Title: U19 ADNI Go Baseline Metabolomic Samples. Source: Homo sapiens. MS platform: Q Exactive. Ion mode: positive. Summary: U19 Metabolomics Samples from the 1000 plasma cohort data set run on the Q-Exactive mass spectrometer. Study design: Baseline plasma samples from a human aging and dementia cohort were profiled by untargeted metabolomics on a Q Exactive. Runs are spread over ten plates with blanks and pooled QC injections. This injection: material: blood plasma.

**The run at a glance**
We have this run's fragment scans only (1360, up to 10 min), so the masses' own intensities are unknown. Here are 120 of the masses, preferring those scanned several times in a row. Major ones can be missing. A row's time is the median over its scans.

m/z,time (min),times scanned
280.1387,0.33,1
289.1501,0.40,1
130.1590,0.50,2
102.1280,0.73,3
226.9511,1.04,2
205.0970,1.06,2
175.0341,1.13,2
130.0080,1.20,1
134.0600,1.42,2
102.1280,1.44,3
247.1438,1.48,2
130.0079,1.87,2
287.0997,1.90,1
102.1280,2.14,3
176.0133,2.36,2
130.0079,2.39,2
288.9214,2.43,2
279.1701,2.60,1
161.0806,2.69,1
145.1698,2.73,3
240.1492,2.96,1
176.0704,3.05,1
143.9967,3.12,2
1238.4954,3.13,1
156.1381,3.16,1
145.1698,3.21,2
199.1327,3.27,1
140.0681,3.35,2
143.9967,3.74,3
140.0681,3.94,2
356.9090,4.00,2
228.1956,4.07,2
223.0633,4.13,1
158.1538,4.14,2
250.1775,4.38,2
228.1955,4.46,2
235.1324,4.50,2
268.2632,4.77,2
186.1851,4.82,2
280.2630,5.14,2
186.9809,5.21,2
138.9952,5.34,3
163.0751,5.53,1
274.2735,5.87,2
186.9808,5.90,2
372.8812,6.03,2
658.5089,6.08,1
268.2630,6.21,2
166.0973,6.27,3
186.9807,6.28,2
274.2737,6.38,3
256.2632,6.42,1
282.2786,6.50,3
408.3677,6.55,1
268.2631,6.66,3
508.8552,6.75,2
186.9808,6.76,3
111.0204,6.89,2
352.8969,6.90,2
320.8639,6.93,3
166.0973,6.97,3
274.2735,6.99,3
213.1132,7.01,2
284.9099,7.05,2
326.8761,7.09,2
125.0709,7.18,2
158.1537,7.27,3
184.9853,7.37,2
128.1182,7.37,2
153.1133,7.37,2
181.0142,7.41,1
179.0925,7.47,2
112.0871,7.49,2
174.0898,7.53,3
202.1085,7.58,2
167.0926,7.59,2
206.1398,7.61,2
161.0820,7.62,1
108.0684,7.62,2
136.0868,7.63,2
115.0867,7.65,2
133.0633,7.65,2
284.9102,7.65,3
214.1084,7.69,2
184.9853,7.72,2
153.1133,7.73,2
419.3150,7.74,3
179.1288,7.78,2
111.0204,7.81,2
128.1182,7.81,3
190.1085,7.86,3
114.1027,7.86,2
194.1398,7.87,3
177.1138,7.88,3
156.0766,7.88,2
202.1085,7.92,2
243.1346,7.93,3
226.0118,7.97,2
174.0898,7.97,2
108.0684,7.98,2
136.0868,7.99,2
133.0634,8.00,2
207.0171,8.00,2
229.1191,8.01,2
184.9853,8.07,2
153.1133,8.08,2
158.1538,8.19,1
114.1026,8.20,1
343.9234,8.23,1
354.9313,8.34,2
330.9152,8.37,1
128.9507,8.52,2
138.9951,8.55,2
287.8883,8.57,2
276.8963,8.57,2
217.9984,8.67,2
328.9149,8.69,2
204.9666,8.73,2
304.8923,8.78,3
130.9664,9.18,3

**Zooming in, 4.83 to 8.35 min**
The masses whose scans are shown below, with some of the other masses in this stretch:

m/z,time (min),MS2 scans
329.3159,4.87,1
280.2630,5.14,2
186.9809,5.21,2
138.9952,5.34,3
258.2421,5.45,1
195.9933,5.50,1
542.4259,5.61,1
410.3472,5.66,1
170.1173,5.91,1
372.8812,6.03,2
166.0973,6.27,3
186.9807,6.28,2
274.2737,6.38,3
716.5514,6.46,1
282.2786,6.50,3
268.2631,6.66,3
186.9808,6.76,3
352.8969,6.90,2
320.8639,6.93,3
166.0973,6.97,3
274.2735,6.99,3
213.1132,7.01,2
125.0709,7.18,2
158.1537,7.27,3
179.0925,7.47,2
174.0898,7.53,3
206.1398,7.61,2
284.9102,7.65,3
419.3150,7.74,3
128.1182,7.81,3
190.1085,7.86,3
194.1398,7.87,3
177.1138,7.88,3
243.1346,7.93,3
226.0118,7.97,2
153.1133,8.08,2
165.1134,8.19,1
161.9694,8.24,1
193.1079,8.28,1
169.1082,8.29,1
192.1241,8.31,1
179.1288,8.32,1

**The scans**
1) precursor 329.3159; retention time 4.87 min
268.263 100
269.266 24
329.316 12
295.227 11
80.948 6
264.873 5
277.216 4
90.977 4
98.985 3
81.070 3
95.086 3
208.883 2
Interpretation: Likely formula C19H40N2O2 ([M+H]+, ion C19H41N2O2+). Class: Fatty Acyls.
Peak assignments: 329.316: C19H41N2O2+ (precursor); 268.263: C17H34NO+ (C2H7NO lost)

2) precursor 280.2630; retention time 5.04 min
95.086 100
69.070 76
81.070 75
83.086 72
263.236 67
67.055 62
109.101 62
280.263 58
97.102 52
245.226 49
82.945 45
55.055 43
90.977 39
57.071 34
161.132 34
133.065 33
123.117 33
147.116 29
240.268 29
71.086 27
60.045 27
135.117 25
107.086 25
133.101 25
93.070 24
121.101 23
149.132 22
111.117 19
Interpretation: Ion formula C18H34NO+; adduct and structure open. Class: Fatty Acyls.
Peak assignments: 280.263: C18H34NO+ (precursor); 263.236: C18H31O+ (NH3 lost); 245.226: C18H29+ (H2O + NH3 lost); 149.132: C11H17+; 147.116: C11H15+; 135.117: C10H15+; 133.101: C10H13+; 123.117: C9H15+; 121.101: C9H13+; 111.117: C8H15+; 109.101: C8H13+; 107.086: C8H11+; 97.102: C7H13+; 95.086: C7H11+; 93.070: C7H9+; 83.086: C6H11+; 81.070: C6H9+; 71.086: C5H11+; 69.070: C5H9+; 67.055: C5H7+; 60.045: C2H6NO+; 57.071: C4H9+; 55.055: C4H7+

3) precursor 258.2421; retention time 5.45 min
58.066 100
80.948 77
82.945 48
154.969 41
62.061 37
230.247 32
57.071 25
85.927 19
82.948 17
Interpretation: Ion formula probably C15H32NO2+.

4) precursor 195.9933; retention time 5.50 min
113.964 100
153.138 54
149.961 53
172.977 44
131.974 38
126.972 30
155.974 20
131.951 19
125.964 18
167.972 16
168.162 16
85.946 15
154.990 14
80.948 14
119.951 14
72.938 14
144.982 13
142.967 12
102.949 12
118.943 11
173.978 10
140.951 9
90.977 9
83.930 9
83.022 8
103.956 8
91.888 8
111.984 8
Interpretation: Likely inorganic or metal-containing ion.

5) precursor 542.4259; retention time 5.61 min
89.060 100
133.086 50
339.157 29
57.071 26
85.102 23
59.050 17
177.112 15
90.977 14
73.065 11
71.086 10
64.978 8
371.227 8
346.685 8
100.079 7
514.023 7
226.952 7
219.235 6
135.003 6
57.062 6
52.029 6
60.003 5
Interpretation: Tentatively CCCCCCCCCCCOCCOCCOCCOCCOCCOCCOCCOCCO or a related isomer (C27H56O9, [M+NH4]+). Class: Organooxygen compounds.
Peak assignments: 371.227: C16H35O9+; 177.112: C8H17O4+; 133.086: C6H13O3+; 89.060: C4H9O2+; 85.102: C6H13+; 73.065: C4H9O+; 71.086: C5H11+; 59.050: C3H7O+; 57.071: C4H9+

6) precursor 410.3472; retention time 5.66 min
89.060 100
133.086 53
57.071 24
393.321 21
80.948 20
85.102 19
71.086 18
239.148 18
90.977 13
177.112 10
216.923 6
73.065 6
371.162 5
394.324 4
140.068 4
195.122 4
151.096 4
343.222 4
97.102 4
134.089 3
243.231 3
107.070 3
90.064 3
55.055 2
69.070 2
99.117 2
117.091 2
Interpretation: Tentatively 2-[2-[2-[2-(2-undecoxyethoxy)ethoxy]ethoxy]ethoxy]ethanol, CCCCCCCCCCCOCCOCCOCCOCCOCCO or a related isomer (C21H44O6, [M+NH4]+). Class: Organooxygen compounds.
Peak assignments: 393.321: C21H45O6+ (NH3 lost); 239.148: C10H23O6+; 195.122: C8H19O5+; 85.102: C6H13+; 73.065: C4H9O+; 71.086: C5H11+; 57.071: C4H9+

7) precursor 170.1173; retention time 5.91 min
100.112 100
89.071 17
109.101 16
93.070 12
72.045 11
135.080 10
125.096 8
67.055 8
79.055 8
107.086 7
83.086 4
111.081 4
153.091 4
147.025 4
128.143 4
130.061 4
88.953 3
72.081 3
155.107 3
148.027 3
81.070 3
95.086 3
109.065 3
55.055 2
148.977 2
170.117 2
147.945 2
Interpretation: Likely formula C9H15NO2 ([M+H]+, ion C9H16NO2+).
Peak assignments: 170.117: C9H16NO2+ (precursor); 135.080: C9H11O+ (H2O + NH3 lost); 125.096: C8H13O+ (CH3NO lost); 109.101: C8H13+ (CH3NO2 lost); 107.086: C8H11+ (CH5NO2 lost); 100.112: C6H14N+ (C3H2O2 lost); 93.070: C7H9+ (C2H7NO2 lost); 83.086: C6H11+ (C3H5NO2 lost); 79.055: C6H7+ (C3H9NO2 lost); 72.045: C3H6NO+ (C6H10O lost); 67.055: C5H7+

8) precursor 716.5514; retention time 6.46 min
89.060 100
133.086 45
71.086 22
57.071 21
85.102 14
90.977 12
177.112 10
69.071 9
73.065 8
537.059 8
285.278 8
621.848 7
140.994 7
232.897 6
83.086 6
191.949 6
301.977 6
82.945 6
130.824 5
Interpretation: Tentatively CCCCCCCCCCCCCCOCCOCCOCCOCCOCCOCCOCCOCCOCCOCCOCCO or a related isomer (C36H74O12, [M+NH4]+). Class: Organooxygen compounds.
Peak assignments: 177.112: C8H17O4+; 133.086: C6H13O3+; 89.060: C4H9O2+; 85.102: C6H13+; 83.086: C6H11+; 73.065: C4H9O+; 71.086: C5H11+; 69.071: C5H9+; 57.071: C4H9+

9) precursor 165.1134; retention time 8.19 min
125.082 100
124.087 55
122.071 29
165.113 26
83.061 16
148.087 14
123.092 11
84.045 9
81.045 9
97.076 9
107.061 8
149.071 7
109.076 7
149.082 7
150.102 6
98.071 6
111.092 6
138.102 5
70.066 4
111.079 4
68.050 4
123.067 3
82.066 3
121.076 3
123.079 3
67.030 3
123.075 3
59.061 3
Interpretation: Ion formula C8H13N4+; adduct and structure open. This scan alone may not settle the call.
Peak assignments: 165.113: C8H13N4+ (precursor); 149.082: C7H9N4+ (CH4 lost); 148.087: C8H10N3+ (NH3 lost); 138.102: C7H12N3+ (HCN lost); 125.082: C5H9N4+ (C3H4 lost); 124.087: C6H10N3+ (C2H3N lost); 123.092: C7H11N2+ (CH2N2 lost); 122.071: C6H8N3+ (C2H5N lost); 111.092: C6H11N2+ (C2H2N2 lost); 109.076: C6H9N2+ (C2H4N2 lost); 107.061: C6H7N2+ (C2H6N2 lost); 98.071: C4H8N3+ (C4H5N lost); 97.076: C5H9N2+ (C3H4N2 lost); 83.061: C4H7N2+ (C4H6N2 lost); 81.045: C4H5N2+ (C4H8N2 lost); 70.066: C4H8N+ (C4H5N3 lost); 68.050: C4H6N+ (C4H7N3 lost)

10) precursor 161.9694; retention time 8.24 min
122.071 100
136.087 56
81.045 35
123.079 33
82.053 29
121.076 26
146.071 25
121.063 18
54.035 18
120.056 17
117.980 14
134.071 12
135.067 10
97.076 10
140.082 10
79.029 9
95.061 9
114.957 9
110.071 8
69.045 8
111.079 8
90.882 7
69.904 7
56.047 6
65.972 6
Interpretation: Likely inorganic or metal-containing ion. This scan alone may not settle the call.

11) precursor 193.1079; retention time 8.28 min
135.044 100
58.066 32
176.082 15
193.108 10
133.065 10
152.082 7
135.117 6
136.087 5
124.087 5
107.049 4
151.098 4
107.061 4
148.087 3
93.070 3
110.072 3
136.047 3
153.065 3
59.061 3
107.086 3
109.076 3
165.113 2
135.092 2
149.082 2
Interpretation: Ion formula probably C9H13N4O+. Another ion of the same compound would help confirm this.

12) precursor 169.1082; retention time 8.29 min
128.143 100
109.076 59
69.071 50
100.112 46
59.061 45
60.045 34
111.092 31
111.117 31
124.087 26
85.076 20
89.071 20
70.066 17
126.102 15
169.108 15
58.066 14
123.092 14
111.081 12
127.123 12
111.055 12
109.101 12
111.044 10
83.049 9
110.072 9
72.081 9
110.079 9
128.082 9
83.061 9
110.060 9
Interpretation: Ion formula C7H13N4O+; adduct and structure open.
Peak assignments: 169.108: C7H13N4O+ (precursor); 128.082: C5H10N3O+ (C2H3N lost); 126.102: C6H12N3+ (HNCO lost); 124.087: C6H10N3+ (CH3NO lost); 111.092: C6H11N2+ (CH2N2O lost); 111.055: C5H7N2O+ (C2H6N2 lost); 110.072: C5H8N3+ (C2H5NO lost); 110.060: C6H8NO+ (CH5N3 lost); 109.076: C6H9N2+ (CH4N2O lost); 89.071: C3H9N2O+ (C4H4N2 lost); 85.076: C4H9N2+ (C3H4N2O lost); 83.061: C4H7N2+ (C3H6N2O lost); 83.049: C5H7O+ (C2H6N4 lost); 72.081: C4H10N+ (C3H3N3O lost); 70.066: C4H8N+ (C3H5N3O lost); 69.071: C5H9+; 60.045: C2H6NO+; 59.061: C2H7N2+; 58.066: C3H8N+

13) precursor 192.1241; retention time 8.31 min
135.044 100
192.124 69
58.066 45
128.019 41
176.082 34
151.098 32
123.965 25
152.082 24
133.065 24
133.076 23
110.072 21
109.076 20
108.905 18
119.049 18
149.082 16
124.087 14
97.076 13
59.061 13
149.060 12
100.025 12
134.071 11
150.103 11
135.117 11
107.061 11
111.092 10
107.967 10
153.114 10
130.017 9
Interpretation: Ion formula C9H14N5+; adduct and structure open. This scan alone may not settle the call.

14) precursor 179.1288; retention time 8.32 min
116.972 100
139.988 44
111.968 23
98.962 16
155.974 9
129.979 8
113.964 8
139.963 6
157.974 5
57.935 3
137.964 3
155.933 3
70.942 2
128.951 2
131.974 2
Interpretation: Ion formula C9H15N4+; adduct and structure open. This scan alone may not settle the call. Much of the strong signal is not assigned to this ion.

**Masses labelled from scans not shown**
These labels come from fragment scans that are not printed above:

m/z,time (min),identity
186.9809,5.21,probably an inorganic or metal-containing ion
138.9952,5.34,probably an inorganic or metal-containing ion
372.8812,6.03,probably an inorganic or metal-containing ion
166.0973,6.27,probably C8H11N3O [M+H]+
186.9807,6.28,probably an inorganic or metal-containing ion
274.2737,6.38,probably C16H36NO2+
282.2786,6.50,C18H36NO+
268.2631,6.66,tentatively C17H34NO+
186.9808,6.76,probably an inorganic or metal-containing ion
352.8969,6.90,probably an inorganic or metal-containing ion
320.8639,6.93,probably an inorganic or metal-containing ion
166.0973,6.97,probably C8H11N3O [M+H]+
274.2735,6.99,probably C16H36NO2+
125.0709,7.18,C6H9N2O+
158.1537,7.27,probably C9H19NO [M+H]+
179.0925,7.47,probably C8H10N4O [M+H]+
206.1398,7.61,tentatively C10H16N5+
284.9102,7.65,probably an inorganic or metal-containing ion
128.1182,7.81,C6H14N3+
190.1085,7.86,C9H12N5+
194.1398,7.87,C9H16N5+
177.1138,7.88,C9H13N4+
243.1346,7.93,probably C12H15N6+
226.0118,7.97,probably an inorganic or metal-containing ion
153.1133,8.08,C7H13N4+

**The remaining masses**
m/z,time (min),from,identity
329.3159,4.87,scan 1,probably C19H40N2O2 [M+H]+
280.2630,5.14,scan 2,C18H34NO+
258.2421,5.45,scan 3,tentatively C15H32NO2+
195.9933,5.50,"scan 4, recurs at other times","probably an inorganic or metal-containing ion (perhaps background, or a peak's tail)"
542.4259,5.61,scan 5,"tentatively CCCCCCCCCCCOCCOCCOCCOCCOCCOCCOCCOCCO or an isomer, C27H56O9 [M+NH4]+, usually a lab contaminant"
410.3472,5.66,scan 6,"tentatively 2-[2-[2-[2-(2-undecoxyethoxy)ethoxy]ethoxy]ethoxy]ethanol or an isomer, C21H44O6 [M+NH4]+, usually a lab contaminant"
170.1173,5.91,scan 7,probably C9H15NO2 [M+H]+
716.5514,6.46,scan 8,"tentatively CCCCCCCCCCCCCCOCCOCCOCCOCCOCCOCCOCCOCCOCCOCCOCCO or an isomer, C36H74O12 [M+NH4]+, usually a lab contaminant"
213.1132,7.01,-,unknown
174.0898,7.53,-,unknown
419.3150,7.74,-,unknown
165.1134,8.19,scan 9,probably C8H13N4+
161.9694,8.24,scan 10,probably an inorganic or metal-containing ion
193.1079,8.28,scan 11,tentatively C9H13N4O+
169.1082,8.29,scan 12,C7H13N4O+
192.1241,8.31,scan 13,probably C9H14N5+
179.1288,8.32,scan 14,probably C9H15N4+ (the spectrum may be mixed)